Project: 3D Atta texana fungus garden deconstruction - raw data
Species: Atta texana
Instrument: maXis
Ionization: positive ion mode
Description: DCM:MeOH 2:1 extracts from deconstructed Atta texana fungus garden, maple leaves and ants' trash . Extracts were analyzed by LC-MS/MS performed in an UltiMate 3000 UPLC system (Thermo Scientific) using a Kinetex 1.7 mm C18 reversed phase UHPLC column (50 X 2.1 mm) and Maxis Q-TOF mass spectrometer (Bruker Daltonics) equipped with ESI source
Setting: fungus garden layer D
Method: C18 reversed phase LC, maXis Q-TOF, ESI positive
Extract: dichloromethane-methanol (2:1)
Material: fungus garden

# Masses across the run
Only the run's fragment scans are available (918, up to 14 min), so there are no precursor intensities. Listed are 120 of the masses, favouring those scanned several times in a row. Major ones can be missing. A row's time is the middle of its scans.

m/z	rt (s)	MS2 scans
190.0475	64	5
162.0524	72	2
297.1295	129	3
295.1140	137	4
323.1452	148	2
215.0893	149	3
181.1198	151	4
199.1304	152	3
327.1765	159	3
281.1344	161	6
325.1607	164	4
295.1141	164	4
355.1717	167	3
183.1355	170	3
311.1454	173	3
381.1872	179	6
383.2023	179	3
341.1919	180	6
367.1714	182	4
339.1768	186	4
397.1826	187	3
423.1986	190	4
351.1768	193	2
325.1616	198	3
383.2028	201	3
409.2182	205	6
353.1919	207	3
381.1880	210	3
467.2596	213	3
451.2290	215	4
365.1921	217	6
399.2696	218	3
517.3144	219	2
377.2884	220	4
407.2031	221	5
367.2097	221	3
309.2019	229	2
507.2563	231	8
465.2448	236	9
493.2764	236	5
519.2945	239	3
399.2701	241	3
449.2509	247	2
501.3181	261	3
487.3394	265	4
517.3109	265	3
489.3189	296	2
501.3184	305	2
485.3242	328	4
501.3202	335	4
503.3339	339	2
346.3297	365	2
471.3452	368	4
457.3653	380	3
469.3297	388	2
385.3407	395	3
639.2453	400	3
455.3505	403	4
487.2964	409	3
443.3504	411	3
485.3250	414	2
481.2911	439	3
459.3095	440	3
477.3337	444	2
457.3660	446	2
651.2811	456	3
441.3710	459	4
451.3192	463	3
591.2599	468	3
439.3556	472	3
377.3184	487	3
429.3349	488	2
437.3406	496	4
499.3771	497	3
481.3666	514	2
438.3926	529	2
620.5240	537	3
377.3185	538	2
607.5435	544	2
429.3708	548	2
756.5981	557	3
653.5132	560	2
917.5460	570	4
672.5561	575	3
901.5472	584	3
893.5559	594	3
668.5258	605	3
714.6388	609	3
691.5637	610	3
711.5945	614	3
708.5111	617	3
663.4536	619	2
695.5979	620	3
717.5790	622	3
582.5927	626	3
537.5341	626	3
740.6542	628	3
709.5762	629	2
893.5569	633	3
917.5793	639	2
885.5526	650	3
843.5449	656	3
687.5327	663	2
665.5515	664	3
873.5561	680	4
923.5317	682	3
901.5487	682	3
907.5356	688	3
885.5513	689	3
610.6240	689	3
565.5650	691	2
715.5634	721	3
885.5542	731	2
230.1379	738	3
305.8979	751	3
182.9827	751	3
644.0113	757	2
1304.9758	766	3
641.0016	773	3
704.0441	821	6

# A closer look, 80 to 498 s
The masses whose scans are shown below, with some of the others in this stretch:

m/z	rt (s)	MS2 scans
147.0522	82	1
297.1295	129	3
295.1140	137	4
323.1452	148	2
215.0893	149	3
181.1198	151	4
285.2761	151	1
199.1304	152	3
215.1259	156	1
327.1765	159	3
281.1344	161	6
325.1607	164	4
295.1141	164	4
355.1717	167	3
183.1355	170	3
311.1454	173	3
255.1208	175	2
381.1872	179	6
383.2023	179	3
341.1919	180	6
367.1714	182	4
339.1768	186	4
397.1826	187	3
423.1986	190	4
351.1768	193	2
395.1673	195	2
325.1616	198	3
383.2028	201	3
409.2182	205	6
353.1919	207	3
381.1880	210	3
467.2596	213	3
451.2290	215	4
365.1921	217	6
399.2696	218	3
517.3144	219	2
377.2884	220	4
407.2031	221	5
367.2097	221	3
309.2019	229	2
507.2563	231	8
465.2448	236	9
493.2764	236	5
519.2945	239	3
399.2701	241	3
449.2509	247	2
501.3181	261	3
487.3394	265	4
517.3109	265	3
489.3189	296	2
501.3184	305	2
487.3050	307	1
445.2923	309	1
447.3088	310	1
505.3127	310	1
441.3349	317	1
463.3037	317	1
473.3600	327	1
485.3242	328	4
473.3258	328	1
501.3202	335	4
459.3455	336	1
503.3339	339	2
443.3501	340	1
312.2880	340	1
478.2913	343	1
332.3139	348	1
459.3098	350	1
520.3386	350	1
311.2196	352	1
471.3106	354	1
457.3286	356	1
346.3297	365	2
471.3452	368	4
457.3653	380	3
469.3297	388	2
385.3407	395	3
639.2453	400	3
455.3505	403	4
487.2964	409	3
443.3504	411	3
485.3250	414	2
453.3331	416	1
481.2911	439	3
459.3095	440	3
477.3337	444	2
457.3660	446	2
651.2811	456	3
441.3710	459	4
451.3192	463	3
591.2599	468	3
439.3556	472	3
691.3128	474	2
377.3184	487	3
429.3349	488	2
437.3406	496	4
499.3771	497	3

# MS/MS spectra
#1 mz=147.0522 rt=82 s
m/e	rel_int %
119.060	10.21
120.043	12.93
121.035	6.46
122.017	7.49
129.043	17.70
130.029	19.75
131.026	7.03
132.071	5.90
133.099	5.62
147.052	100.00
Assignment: Best ion formula, uncertain: C6H8N2NaO+. This scan alone may not settle the call.

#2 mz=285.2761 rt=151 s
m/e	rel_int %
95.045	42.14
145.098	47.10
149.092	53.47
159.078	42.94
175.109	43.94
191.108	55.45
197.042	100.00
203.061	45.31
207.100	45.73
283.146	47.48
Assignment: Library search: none. No formula scored well.

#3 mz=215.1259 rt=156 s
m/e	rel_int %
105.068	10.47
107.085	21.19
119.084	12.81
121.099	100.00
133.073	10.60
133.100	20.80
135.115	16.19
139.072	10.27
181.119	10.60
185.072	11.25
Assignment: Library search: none. No formula scored well. Small ions: 107.085 C8H11+.

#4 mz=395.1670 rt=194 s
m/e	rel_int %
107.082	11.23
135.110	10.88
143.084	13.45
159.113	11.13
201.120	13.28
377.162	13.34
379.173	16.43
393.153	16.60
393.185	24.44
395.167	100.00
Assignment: Best ion formula, uncertain: C18H28NaO8+.

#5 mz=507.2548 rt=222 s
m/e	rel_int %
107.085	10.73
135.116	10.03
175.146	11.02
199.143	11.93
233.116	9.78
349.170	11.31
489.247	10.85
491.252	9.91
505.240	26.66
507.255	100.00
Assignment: Best ion formula, uncertain: C25H40NaO9+. This scan alone may not settle the call.

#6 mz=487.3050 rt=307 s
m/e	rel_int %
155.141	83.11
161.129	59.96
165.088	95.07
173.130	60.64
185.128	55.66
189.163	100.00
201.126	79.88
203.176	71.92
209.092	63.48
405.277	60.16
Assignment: Best ion formula, uncertain: C29H43O6+. This scan alone may not settle the call. Some main peaks are unassigned, so the spectrum may be mixed.

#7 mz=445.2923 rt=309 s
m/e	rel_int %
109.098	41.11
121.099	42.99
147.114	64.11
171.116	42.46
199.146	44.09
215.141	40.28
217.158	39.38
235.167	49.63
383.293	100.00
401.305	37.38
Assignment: Best ion formula, uncertain: C27H41O5+. This scan alone may not settle the call. Some main peaks are unassigned, so the spectrum may be mixed.

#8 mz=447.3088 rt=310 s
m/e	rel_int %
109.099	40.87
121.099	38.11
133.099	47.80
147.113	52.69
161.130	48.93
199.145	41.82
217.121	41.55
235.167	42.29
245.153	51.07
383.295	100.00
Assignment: Composition C27H43O5+; not identified further. This scan alone may not settle the call. Some main peaks are unassigned, so the spectrum may be mixed.

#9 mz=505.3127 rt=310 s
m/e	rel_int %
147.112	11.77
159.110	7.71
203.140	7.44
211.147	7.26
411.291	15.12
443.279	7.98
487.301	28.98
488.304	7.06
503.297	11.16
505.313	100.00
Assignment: Composition C27H46NaO7+; not identified further.

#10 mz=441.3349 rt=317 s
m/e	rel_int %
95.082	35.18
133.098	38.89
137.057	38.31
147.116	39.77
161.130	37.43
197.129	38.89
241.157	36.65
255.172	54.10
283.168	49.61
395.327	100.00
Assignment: Composition C29H45O3+; not identified further. This scan alone may not settle the call. Some main peaks are unassigned, so the spectrum may be mixed.

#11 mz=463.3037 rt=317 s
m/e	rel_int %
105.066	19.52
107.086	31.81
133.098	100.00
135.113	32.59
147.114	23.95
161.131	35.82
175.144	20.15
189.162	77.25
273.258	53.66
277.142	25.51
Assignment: Best ion formula, uncertain: C27H43O6+. Some main peaks are unassigned, so the spectrum may be mixed.

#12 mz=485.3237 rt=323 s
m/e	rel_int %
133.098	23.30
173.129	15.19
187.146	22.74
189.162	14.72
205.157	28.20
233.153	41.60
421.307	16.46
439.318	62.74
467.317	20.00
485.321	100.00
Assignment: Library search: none. No formula scored well. Precursor loses CH2O2 to 439.318, CH2O2 + H2O to 421.307.

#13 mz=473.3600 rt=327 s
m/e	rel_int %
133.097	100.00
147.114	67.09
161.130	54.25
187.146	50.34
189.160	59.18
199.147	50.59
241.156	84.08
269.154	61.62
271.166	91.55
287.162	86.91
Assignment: Composition C30H49O4+; not identified further. This scan alone may not settle the call. Some main peaks are unassigned, so the spectrum may be mixed.

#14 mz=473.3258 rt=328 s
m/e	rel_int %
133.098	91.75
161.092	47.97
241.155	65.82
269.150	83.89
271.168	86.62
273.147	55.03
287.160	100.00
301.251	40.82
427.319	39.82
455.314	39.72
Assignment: Composition C29H45O5+; not identified further. This scan alone may not settle the call. Some main peaks are unassigned, so the spectrum may be mixed.

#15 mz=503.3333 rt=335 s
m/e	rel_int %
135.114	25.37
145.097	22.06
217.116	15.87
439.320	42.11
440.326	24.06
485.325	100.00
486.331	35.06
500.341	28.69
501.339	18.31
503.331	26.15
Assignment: Best ion formula, uncertain: C28H48NaO6+. Estimated probability 0.82.
Peak assignments:
  503.331 precursor
  485.325 C28H46NaO5+ (loss of H2O)
  440.326 C27H45NaO3+•
  439.320 C27H44NaO3+ (loss of CH2O2 + H2O)

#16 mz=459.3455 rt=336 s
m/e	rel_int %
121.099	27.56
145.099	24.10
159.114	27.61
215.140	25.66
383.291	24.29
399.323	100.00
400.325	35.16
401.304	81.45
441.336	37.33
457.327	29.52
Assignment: Composition C29H47O4+; not identified further. This scan alone may not settle the call. Some main peaks are unassigned, so the spectrum may be mixed.

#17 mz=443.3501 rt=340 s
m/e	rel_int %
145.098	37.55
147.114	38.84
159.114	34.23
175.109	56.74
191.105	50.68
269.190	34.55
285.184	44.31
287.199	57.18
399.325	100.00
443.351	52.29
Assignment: Best ion formula, uncertain: C29H47O3+. Another ion of the same compound would help confirm this.

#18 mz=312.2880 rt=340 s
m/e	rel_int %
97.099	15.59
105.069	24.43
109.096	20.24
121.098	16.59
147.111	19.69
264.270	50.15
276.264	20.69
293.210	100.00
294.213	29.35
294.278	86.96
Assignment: Composition C19H38NO2+; not identified further. Some main peaks are unassigned, so the spectrum may be mixed.

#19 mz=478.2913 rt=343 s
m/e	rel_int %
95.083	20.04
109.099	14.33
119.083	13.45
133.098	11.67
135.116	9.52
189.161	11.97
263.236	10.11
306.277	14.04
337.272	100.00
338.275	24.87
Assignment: LPE 18:2, C23H44NO7P, [M+H]+; lysophosphatidylethanolamine by its class-specific fragments.
Peak assignments:
  306.277 C20H36NO+ (loss of C3H9O6P)
  263.236 C18H31O+

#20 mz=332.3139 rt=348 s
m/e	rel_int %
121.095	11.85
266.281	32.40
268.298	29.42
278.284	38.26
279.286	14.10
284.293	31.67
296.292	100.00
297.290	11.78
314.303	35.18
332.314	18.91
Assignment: Composition C19H42NO3+; not identified further. This scan alone may not settle the call.

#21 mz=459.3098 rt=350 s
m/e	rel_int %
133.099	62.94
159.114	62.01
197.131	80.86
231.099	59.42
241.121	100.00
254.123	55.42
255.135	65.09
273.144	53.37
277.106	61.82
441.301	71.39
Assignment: Composition C28H43O5+; not identified further. This scan alone may not settle the call. Some main peaks are unassigned, so the spectrum may be mixed.

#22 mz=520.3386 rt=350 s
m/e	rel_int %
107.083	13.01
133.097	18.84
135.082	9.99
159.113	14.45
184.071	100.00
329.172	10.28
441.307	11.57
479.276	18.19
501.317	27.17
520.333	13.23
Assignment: Composition C26H51NO7P+; not identified further. This scan alone may not settle the call.

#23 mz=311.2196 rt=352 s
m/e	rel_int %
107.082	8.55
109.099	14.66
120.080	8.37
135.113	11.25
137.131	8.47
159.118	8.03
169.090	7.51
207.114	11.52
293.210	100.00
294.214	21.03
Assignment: C18H31O4+; most likely C18H30O4 as [M+H]+. No structure assigned. This scan alone may not settle the call. Estimated probability 0.77.
Peak assignments:
  293.210 C18H29O3+ (loss of H2O)

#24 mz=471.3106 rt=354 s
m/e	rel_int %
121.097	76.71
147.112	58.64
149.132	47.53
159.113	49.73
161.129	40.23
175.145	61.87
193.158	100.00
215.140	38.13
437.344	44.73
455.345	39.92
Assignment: Composition C29H43O5+; not identified further. Some main peaks are unassigned, so the spectrum may be mixed.

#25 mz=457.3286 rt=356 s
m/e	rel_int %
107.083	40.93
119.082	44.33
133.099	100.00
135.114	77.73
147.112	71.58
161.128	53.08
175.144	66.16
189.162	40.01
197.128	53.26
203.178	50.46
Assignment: Composition C29H45O4+; not identified further. This scan alone may not settle the call. Some main peaks are unassigned, so the spectrum may be mixed.

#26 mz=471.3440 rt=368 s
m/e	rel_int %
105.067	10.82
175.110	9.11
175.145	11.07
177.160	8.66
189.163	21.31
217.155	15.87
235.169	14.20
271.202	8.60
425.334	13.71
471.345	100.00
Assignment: Composition C30H47O4+; not identified further. This scan alone may not settle the call.

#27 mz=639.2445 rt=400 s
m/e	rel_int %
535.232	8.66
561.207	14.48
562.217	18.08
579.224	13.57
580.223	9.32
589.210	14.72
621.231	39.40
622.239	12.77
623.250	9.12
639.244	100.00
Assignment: C35H35N4O8+; most likely C35H34N4O8 as [M+H]+. No structure assigned. Estimated probability 0.93.
Peak assignments:
  639.244 precursor
  622.239 C35H34N4O7+•
  621.231 C35H33N4O7+ (loss of H2O)
  589.210 C34H29N4O6+
  579.224 C33H31N4O6+ (loss of C2H4O2)
  562.217 C30H32N3O8+ (loss of C5H3N)

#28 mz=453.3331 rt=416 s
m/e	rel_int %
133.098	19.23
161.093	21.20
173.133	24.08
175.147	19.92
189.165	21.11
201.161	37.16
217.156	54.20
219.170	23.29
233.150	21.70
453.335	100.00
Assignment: Composition C30H45O3+; not identified further. This scan alone may not settle the call. Some main peaks are unassigned, so the spectrum may be mixed.

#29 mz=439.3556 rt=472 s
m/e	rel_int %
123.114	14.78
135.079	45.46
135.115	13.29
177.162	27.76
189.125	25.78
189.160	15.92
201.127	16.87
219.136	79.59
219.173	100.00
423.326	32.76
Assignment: Best ion formula, uncertain: C30H47O2+. This scan alone may not settle the call.

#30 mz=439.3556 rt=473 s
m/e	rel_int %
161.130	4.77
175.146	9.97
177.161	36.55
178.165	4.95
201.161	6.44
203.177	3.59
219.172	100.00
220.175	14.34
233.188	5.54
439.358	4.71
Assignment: Best ion formula, uncertain: C30H47O2+. This scan alone may not settle the call. Some main peaks are unassigned, so the spectrum may be mixed.

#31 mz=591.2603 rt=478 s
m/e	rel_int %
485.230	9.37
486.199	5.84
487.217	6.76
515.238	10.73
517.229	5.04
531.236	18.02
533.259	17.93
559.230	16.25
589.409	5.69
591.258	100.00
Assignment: Best ion formula, uncertain: C35H35N4O5+. This scan alone may not settle the call.

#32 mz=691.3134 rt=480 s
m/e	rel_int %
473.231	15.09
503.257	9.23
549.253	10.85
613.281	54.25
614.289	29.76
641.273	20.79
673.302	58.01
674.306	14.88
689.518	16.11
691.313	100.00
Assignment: Best ion formula, uncertain: C40H43N4O7+. Estimated probability 0.63.
Chance of each structure for C40H42N4O7 [M+H]+:
  C=CC1=C(C)C2=NC1=CC1NC(=C(CCC(=O)OC)C1C)C=c1[nH]c(c(C)c1C(=C)O)=CC1=NC(=C2)C2=CC=C(C(=O)OC)C(C(=O)OC)C21C, p=7%
  COC(=O)C1=C2Nc3ccccc3C23CCN2C4C5CC6(C(C)O)C7OC7CN7CCC8(c9ccccc9N9C3C2(C1)CC4(CC(=O)O)OC598)C76 (in silico), p=3%
  none of these, p=90%
Peak assignments:
  691.313 precursor
  673.302 C40H41N4O6+ (loss of H2O)
  641.273 C39H37N4O5+
  613.281 C38H37N4O4+ (loss of C2H6O3)
  549.253 C38H33N2O2+
  503.257 C35H35O3+ (loss of C5H8N4O4)

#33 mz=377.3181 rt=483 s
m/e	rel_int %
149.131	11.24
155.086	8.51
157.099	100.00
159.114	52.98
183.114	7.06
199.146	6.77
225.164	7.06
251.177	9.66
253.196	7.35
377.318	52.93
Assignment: Best ion formula, uncertain: C28H41+. This scan alone may not settle the call. Some main peaks are unassigned, so the spectrum may be mixed.

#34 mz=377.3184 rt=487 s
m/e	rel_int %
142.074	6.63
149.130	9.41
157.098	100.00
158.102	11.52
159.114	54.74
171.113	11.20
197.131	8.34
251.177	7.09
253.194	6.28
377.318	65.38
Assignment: Best ion formula, uncertain: C28H41+. This scan alone may not settle the call. Some main peaks are unassigned, so the spectrum may be mixed.

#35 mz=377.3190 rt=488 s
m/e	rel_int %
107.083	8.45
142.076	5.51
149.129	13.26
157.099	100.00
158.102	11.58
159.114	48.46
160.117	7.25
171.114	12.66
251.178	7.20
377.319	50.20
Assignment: Composition C28H41+; not identified further. This scan alone may not settle the call. Some main peaks are unassigned, so the spectrum may be mixed.

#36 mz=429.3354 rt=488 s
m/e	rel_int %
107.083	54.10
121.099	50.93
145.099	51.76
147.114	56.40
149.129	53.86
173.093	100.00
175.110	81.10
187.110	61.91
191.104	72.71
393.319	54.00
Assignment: Composition C28H45O3+; not identified further. This scan alone may not settle the call. Some main peaks are unassigned, so the spectrum may be mixed.

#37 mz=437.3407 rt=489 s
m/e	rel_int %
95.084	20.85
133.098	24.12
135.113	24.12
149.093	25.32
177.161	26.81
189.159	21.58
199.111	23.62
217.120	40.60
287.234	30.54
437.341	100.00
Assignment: Composition C30H45O2+; not identified further. This scan alone may not settle the call. Some main peaks are unassigned, so the spectrum may be mixed.

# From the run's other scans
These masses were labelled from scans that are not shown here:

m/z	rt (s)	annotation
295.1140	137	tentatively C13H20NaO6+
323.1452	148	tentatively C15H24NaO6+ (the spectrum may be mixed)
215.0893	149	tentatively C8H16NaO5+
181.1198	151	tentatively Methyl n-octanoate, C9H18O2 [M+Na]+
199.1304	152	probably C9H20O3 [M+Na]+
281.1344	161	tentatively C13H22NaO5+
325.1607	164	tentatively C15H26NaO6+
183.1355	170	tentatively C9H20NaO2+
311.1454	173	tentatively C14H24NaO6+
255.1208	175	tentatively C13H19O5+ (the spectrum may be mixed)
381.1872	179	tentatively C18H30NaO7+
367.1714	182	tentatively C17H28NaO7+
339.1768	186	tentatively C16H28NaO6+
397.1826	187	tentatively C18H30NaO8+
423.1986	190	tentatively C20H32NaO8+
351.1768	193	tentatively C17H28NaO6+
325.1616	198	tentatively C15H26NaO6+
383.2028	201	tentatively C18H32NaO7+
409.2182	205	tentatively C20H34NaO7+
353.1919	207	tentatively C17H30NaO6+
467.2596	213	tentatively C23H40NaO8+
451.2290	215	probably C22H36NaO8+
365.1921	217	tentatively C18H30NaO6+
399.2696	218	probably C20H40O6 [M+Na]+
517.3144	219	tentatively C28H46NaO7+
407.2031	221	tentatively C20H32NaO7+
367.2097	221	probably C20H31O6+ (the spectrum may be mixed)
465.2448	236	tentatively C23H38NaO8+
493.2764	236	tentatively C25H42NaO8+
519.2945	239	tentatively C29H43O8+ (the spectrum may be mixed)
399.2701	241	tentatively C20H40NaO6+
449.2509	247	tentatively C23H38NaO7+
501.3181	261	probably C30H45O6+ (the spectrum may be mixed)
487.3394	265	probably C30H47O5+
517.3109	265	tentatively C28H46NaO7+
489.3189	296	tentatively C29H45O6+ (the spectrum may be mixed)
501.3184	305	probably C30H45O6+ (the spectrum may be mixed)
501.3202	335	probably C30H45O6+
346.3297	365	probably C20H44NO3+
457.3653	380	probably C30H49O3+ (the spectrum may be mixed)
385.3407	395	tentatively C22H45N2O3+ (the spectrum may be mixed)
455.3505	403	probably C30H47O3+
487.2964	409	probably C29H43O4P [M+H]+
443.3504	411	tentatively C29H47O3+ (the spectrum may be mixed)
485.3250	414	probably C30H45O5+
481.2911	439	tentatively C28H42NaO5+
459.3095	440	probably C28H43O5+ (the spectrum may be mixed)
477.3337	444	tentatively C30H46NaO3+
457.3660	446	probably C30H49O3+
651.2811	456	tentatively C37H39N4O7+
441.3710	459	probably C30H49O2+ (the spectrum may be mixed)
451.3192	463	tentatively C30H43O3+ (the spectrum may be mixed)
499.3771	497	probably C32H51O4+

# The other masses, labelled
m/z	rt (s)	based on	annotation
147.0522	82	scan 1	tentatively C6H8N2NaO+
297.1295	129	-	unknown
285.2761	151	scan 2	unknown
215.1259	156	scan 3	unknown
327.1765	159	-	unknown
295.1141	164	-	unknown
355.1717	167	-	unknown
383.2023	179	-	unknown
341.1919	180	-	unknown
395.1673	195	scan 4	tentatively C18H28NaO8+
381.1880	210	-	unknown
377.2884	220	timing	probably [M+H]+ of the molecule that gives 399.2696 (C20H40O6)
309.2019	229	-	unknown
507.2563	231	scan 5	tentatively C25H40NaO9+
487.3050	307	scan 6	tentatively C29H43O6+ (the spectrum may be mixed)
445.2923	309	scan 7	tentatively C27H41O5+ (the spectrum may be mixed)
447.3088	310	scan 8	probably C27H43O5+ (the spectrum may be mixed)
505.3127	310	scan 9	probably C27H46NaO7+
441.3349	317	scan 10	probably C29H45O3+ (the spectrum may be mixed)
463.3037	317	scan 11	tentatively C27H43O6+ (the spectrum may be mixed)
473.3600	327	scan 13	probably C30H49O4+ (the spectrum may be mixed)
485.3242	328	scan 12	unknown
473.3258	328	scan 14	probably C29H45O5+ (the spectrum may be mixed)
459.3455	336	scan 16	probably C29H47O4+ (the spectrum may be mixed)
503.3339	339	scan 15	tentatively C28H48NaO6+
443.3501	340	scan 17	tentatively C29H47O3+
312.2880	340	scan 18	probably C19H38NO2+ (the spectrum may be mixed)
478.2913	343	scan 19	LPE 18:2, C23H44NO7P [M+H]+
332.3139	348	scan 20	probably C19H42NO3+
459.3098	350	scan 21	probably C28H43O5+ (the spectrum may be mixed)
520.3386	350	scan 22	probably C26H51NO7P+
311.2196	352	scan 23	probably C18H30O4 [M+H]+
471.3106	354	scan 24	probably C29H43O5+ (the spectrum may be mixed)
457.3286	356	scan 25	probably C29H45O4+ (the spectrum may be mixed)
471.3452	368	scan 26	probably C30H47O4+
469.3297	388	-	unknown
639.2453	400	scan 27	probably C35H34N4O8 [M+H]+
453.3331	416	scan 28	probably C30H45O3+ (the spectrum may be mixed)
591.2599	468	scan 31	tentatively C35H35N4O5+
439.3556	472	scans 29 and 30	tentatively C30H47O2+
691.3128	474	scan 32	tentatively C40H43N4O7+
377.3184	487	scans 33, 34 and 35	tentatively C28H41+ (the spectrum may be mixed)
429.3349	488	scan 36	probably C28H45O3+ (the spectrum may be mixed)
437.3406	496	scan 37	probably C30H45O2+ (the spectrum may be mixed)

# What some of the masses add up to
- At 218 s, 2 masses probably come from one molecule, C20H40O6: 399.2696 [M+Na]+ and 377.2884 [M+H]+.